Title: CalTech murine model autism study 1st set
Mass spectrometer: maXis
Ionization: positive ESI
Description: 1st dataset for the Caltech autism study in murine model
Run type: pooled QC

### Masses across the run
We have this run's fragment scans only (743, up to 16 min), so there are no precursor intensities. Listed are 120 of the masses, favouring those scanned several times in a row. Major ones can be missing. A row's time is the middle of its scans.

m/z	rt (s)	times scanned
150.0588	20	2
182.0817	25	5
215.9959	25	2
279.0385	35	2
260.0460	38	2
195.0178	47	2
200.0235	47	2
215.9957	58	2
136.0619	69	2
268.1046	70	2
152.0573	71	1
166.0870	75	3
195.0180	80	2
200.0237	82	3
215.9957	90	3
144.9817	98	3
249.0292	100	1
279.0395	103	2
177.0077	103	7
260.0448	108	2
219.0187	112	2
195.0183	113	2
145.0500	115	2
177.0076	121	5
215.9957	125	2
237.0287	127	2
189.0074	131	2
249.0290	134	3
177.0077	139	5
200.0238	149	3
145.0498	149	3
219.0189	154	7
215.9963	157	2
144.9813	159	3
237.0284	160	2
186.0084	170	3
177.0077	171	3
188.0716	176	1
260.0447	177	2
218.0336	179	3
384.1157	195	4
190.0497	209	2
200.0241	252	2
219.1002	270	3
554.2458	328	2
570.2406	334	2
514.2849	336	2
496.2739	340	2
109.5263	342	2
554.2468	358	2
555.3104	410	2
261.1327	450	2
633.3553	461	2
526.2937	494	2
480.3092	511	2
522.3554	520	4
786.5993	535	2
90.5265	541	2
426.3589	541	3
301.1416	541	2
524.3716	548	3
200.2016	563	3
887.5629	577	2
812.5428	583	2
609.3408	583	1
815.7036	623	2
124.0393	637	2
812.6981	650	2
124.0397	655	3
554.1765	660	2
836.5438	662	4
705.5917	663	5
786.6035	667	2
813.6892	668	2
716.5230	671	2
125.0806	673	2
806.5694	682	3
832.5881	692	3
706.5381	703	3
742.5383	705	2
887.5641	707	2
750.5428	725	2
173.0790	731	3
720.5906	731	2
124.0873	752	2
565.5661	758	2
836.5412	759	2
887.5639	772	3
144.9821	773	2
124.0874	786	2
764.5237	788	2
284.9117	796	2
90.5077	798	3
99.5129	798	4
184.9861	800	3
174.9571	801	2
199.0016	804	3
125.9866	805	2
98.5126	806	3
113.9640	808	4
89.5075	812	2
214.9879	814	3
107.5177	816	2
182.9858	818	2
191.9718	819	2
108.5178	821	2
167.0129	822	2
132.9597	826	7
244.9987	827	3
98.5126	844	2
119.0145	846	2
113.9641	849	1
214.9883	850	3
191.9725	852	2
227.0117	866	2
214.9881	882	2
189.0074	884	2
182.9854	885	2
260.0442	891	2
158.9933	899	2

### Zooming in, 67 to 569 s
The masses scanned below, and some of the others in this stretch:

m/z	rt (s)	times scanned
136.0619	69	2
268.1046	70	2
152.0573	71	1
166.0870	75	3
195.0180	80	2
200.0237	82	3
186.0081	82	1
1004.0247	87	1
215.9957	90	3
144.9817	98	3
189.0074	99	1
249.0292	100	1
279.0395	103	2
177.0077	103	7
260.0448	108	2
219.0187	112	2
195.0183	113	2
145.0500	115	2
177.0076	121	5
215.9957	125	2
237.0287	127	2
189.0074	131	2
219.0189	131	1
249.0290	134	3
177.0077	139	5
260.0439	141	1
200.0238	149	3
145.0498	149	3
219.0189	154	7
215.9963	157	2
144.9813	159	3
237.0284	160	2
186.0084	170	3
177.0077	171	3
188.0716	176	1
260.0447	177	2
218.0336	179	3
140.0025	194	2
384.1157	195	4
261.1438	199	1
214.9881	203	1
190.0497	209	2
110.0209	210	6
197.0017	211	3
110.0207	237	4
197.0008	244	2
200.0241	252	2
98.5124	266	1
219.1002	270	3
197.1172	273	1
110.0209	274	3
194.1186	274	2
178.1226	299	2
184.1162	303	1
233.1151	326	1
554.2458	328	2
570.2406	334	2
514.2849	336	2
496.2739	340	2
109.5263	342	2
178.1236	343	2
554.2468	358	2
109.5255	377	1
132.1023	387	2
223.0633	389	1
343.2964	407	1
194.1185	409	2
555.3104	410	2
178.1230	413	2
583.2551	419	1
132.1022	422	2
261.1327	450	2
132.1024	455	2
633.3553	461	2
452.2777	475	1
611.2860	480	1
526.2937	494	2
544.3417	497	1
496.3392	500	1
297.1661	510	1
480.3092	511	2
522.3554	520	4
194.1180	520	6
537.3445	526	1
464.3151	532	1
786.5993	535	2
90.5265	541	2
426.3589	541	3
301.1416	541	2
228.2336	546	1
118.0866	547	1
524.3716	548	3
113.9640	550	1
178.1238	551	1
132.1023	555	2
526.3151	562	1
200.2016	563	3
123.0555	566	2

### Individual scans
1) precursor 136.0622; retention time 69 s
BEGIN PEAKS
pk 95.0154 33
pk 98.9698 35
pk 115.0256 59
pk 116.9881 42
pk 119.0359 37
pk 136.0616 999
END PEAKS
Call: Ion formula probably C5H6N5+.

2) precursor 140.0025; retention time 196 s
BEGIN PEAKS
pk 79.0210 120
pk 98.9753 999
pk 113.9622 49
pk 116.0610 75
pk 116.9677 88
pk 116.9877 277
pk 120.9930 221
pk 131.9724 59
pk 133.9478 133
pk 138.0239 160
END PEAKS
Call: Reads as inorganic or metal-containing ion. This scan alone may not settle the call. Confidence 0.72.

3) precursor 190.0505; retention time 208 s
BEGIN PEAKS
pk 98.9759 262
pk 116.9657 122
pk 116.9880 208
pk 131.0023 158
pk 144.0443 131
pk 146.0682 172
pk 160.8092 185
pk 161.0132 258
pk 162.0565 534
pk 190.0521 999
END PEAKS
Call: Losses from the precursor: CH2O2 to 144.0443.

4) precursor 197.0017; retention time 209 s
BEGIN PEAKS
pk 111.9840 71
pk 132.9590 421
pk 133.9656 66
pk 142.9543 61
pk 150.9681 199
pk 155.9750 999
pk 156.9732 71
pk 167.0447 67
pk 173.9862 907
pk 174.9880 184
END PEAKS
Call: Reads as inorganic or metal-containing ion. Confidence 0.80.

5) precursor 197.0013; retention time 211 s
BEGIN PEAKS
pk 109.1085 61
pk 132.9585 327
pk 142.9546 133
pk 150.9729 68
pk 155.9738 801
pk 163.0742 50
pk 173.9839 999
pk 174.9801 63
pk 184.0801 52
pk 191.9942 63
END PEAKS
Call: Reads as inorganic or metal-containing ion. Confidence 0.80.

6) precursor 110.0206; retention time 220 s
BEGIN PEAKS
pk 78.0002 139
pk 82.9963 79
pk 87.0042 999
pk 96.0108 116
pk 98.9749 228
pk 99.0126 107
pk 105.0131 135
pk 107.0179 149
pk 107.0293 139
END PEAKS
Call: Reads as inorganic or metal-containing ion. This scan alone may not settle the call. Confidence 0.90.

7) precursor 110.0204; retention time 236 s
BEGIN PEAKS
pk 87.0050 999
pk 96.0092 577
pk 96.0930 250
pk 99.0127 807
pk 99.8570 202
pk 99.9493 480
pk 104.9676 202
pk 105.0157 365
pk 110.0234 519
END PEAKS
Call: Reads as inorganic or metal-containing ion. This scan alone may not settle the call. Confidence 0.82.

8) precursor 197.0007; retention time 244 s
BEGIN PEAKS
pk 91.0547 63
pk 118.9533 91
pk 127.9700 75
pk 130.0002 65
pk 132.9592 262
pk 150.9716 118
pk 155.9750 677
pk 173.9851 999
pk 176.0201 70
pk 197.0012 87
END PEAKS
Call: Reads as inorganic or metal-containing ion. Confidence 0.80.

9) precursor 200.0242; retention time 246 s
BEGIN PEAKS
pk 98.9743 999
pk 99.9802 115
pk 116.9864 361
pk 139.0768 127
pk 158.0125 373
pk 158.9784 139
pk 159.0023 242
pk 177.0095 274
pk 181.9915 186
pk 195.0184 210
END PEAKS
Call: Likely calcium adduct ion: CaC6H10NO4+. This scan alone may not settle the call. Confidence 0.93.

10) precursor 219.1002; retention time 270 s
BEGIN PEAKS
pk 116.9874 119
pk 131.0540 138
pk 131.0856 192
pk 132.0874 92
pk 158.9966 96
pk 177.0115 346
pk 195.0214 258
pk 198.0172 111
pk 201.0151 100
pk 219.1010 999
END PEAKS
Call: Unknown.

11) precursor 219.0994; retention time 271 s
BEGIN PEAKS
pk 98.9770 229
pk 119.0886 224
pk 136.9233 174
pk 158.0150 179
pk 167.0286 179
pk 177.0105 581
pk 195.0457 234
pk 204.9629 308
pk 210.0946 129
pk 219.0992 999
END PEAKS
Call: Ion formula probably C11H16NaO3+. Another ion of the same compound would help confirm this. Some main peaks are unassigned, so the spectrum may be mixed.

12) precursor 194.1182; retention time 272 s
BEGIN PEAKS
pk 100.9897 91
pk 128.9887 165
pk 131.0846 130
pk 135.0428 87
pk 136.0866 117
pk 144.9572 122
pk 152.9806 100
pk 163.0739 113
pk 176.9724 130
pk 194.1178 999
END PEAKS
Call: Ion formula probably C11H16NO2+. This scan alone may not settle the call.

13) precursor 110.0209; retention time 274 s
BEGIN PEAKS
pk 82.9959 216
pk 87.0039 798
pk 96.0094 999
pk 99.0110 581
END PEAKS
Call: Reads as inorganic or metal-containing ion. This scan alone may not settle the call. Confidence 0.89.

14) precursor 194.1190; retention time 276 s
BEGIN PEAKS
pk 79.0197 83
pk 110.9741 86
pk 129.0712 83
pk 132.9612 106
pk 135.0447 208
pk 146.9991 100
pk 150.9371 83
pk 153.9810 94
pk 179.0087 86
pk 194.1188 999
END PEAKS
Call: Losses from the precursor: C3H9N to 135.0447.

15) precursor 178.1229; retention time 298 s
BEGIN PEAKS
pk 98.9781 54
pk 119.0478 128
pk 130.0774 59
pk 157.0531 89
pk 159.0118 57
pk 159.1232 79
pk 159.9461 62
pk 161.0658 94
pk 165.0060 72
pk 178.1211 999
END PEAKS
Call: Ion formula probably C11H16NO+. This scan alone may not settle the call.

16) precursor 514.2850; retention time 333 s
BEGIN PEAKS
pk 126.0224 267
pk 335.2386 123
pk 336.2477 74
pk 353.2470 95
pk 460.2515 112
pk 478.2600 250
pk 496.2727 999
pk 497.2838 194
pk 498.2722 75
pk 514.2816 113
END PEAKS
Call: Ion C26H44NO7S+, likely [M+H]+ of C26H43NO7S; structure open. Confidence 0.83. Likely class: Steroids and steroid derivatives.
Structure candidates for C26H43NO7S [M+H]+, most likely first: CC(CCC(=O)NCCS(=O)(=O)O)C1CCC2C3C(=O)C(O)C4CC(O)CCC4(C)C3CCC12C (in silico), p=11% | 7-oxo-taurodeoxycholate, CC(CCC(=O)NCCS(=O)(=O)O)C1CCC2C3C(=O)CC4CC(O)CCC4(C)C3CC(O)C12C, p=9% | something else, p=80%
Peaks: m/z 514.2816 C26H44NO7S+ (precursor) | m/z 496.2727 C26H42NO6S+ loss of H2O | m/z 478.2600 C26H40NO5S+ loss of 2 H2O | m/z 460.2515 C26H38NO4S+ loss of 3 H2O | m/z 335.2386 C21H35OS+ | m/z 126.0224 C2H8NO3S+

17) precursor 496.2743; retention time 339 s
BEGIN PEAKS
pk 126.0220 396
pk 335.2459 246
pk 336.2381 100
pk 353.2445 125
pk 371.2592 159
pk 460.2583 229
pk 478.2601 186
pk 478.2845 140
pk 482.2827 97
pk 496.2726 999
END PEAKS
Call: Ion formula probably C26H42NO6S+. Confidence 0.75.
Peaks: m/z 496.2726 C26H42NO6S+ (precursor) | m/z 478.2601 C26H40NO5S+ loss of H2O | m/z 353.2445 C24H33O2+ | m/z 336.2381 C16H34NO6+ | m/z 126.0220 C2H8NO3S+

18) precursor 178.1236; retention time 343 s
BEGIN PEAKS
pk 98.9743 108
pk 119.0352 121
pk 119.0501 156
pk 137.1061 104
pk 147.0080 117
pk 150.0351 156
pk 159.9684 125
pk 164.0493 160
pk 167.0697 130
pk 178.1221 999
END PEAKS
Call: Ion formula probably C11H16NO+. This scan alone may not settle the call.

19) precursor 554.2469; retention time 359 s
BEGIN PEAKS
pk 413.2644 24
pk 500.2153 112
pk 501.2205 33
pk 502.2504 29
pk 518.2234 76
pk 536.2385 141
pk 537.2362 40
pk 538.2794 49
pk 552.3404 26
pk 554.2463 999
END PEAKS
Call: Losses from the precursor: 2 H2O to 518.2234, 3 H2O to 500.2153. Candidate ion formulas, none certain: C27H35F3N3O6+ 0.11.

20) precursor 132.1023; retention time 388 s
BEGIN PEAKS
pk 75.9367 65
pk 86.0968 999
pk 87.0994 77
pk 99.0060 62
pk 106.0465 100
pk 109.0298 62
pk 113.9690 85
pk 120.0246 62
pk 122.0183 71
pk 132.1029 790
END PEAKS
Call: Losses from the precursor: CH2O2 to 86.0968. Candidate ion formulas, none certain: C6H14NO2+ 0.36.

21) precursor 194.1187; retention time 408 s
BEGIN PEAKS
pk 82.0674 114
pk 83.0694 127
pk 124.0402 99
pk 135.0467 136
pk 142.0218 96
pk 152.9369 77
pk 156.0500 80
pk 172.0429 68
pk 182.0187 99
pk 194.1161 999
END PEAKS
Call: Ion formula probably C11H16NO2+. This scan alone may not settle the call.

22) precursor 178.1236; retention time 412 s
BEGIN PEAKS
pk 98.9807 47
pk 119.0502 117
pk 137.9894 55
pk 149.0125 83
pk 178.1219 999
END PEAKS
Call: Ion formula probably C11H16NO+. This scan alone may not settle the call.

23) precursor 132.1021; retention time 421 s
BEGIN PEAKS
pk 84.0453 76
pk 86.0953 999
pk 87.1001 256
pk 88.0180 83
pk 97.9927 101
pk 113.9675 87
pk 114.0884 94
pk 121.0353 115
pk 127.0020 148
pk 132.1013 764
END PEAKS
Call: Tentatively Leucine, CC(C)CC(N)C(=O)O or a related isomer (C6H13NO2, [M+H]+). Confidence 0.54. Likely class: Carboxylic acids and derivatives. This scan alone may not settle the call.
Peaks: m/z 132.1013 C6H14NO2+ (precursor) | m/z 86.0953 C5H12N+ loss of CH2O2 | m/z 84.0453 C4H6NO+

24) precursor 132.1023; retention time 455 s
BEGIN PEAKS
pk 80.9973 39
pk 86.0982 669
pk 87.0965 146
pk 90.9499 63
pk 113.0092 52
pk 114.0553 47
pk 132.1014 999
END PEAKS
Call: Composition C6H14NO2+; not identified further.

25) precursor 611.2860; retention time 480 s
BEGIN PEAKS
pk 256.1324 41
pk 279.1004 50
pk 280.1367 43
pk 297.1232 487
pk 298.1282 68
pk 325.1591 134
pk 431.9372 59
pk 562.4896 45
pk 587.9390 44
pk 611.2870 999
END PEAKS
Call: Ion formula probably C35H39N4O6+. Confidence 0.57.
Peaks: m/z 611.2870 C35H39N4O6+ (precursor) | m/z 325.1591 C24H21O+ | m/z 297.1232 C17H17N2O3+ | m/z 279.1004 C18H15O3+ | m/z 256.1324 C16H18NO2+

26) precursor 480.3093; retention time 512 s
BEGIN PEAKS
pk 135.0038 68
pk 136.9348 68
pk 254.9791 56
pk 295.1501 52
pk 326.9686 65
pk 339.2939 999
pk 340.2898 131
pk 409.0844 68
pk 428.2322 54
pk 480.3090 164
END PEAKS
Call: Ion formula probably C23H47NO7P+. Some main peaks are unassigned, so the spectrum may be mixed.

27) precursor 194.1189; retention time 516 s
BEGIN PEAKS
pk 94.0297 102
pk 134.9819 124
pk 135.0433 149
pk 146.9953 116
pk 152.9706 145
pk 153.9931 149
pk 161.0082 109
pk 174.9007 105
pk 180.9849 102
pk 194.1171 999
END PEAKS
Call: Composition C11H16NO2+; not identified further. This scan alone may not settle the call.

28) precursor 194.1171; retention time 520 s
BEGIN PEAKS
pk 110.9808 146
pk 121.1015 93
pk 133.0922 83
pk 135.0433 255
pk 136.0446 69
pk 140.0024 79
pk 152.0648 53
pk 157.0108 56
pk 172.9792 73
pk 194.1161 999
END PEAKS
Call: Composition C11H16NO2+; not identified further.

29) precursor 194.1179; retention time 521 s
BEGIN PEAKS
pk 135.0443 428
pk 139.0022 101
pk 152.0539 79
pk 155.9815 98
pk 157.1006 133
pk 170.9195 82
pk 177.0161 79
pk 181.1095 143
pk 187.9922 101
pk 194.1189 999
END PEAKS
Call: Losses from the precursor: C3H9N to 135.0443.

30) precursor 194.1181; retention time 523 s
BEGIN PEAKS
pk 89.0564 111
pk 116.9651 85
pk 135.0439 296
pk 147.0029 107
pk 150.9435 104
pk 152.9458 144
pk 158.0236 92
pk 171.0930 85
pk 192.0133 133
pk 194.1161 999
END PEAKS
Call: Ion formula probably C11H16NO2+. This scan alone may not settle the call.

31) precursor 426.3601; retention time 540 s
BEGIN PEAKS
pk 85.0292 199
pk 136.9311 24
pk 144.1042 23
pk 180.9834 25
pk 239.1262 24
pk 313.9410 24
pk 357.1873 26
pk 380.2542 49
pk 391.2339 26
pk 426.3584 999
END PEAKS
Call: Composition C25H48NO4+; not identified further. This scan alone may not settle the call.

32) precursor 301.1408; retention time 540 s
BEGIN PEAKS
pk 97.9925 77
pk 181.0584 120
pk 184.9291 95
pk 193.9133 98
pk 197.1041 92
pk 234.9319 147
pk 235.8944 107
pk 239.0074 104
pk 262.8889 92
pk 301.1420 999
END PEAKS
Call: Composition C16H22NaO4+; not identified further. Another ion of the same compound would help confirm this.

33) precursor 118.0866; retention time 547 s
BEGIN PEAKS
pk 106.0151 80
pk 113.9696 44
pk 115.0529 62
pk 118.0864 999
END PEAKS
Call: Ion formula probably C5H12NO2+.

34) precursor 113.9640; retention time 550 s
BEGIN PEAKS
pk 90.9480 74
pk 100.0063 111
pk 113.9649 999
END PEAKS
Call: Likely iron adduct ion: FeC2H4NO+. This scan alone may not settle the call. Confidence 0.92.

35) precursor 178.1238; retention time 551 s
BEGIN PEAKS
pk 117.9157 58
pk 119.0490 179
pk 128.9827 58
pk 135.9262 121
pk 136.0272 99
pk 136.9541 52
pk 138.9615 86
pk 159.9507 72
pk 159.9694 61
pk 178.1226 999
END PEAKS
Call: Ion formula probably C11H16NO+. This scan alone may not settle the call.

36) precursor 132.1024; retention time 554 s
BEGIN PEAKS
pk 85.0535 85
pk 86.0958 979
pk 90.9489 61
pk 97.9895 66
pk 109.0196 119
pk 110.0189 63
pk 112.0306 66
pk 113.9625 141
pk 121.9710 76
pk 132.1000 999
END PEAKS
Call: Tentatively Leucine, CC(C)CC(N)C(=O)O or a related isomer (C6H13NO2, [M+H]+). Confidence 0.59. Likely class: Carboxylic acids and derivatives. This scan alone may not settle the call.
Peaks: m/z 132.1000 C6H14NO2+ (precursor) | m/z 86.0958 C5H12N+ loss of CH2O2

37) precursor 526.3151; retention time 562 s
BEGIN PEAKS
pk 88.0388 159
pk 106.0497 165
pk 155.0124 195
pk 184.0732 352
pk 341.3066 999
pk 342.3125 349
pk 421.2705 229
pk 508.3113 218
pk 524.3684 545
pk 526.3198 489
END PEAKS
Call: Composition C24H49NO9P+; not identified further.

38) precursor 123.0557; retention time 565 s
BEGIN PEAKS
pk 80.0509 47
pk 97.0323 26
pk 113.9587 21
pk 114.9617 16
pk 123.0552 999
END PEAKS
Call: Composition C6H7N2O+; not identified further. This scan alone may not settle the call.

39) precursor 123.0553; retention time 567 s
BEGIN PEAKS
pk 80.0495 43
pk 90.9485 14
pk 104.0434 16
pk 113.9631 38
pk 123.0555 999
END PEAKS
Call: Ion C6H7N2O+, likely [M+H]+ of C6H6N2O; structure open.

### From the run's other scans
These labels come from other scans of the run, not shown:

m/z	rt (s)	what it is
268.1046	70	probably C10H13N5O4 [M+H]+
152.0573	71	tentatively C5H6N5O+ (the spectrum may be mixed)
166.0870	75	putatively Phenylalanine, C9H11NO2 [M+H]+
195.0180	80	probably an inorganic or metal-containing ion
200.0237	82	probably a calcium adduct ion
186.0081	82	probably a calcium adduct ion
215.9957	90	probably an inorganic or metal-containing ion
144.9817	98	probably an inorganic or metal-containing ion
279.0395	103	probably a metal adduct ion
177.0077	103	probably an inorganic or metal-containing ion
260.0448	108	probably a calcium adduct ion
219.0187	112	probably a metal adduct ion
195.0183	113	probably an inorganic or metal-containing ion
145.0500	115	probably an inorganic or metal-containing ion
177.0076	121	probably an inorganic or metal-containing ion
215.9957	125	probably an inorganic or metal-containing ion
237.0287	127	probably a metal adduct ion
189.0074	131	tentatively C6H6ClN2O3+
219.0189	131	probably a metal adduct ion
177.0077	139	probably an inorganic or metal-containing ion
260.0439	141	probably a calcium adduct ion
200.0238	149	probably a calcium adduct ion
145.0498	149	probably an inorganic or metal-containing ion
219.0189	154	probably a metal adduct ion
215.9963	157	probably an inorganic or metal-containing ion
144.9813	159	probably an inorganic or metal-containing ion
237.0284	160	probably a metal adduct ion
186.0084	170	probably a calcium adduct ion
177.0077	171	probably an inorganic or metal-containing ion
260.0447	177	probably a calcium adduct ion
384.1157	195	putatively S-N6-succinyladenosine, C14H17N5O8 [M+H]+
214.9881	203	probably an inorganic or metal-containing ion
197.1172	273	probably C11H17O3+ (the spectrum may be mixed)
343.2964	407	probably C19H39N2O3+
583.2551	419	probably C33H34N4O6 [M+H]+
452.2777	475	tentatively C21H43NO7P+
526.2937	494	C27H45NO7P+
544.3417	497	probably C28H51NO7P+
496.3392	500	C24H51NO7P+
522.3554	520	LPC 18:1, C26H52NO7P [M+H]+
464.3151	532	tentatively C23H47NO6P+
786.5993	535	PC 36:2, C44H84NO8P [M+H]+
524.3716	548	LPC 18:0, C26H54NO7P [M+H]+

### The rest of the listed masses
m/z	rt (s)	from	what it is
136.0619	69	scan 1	tentatively C5H6N5+
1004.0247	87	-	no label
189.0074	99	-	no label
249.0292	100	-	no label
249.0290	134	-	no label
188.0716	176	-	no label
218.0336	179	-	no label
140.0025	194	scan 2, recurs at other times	probably an inorganic or metal-containing ion (perhaps background, or a peak's tail)
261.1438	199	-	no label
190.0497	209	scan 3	no label
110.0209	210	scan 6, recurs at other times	probably an inorganic or metal-containing ion (perhaps background, or a peak's tail)
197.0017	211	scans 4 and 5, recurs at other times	probably an inorganic or metal-containing ion (perhaps background, or a peak's tail)
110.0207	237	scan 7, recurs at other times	probably an inorganic or metal-containing ion (perhaps background, or a peak's tail)
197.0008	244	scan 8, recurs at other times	probably an inorganic or metal-containing ion (perhaps background, or a peak's tail)
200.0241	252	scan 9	probably a calcium adduct ion
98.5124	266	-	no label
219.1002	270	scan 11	tentatively C11H16NaO3+ (the spectrum may be mixed)
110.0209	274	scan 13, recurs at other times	probably an inorganic or metal-containing ion (perhaps background, or a peak's tail)
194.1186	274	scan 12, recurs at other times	tentatively C11H16NO2+ (perhaps background, or a peak's tail)
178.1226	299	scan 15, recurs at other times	tentatively C11H16NO+ (perhaps background, or a peak's tail)
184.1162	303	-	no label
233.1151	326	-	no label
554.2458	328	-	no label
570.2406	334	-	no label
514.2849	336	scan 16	probably C26H43NO7S [M+H]+
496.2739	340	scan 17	tentatively C26H42NO6S+
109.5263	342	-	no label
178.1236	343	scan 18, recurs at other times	tentatively C11H16NO+ (perhaps background, or a peak's tail)
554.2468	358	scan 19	no label
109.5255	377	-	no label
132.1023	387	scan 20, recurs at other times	no label (perhaps background, or a peak's tail)
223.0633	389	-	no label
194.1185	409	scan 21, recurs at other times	tentatively C11H16NO2+ (perhaps background, or a peak's tail)
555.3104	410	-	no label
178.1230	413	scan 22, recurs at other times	tentatively C11H16NO+ (perhaps background, or a peak's tail)
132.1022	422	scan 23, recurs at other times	tentatively Leucine or an isomer, C6H13NO2 [M+H]+ (perhaps background, or a peak's tail)
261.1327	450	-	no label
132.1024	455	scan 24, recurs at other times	probably C6H14NO2+ (perhaps background, or a peak's tail)
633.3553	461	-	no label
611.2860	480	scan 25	tentatively C35H39N4O6+
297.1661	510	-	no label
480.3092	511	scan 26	tentatively C23H47NO7P+ (the spectrum may be mixed)
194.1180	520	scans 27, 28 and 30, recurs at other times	probably C11H16NO2+ (perhaps background, or a peak's tail)
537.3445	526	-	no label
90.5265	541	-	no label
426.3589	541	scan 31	probably C25H48NO4+
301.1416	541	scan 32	probably C16H22NaO4+
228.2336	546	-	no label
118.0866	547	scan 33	tentatively C5H12NO2+
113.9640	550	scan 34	probably an iron adduct ion
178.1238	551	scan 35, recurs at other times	tentatively C11H16NO+ (perhaps background, or a peak's tail)
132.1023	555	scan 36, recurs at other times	tentatively Leucine or an isomer, C6H13NO2 [M+H]+ (perhaps background, or a peak's tail)
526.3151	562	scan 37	probably C24H49NO9P+
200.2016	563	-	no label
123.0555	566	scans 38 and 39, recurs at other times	probably C6H6N2O [M+H]+ (perhaps background, or a peak's tail)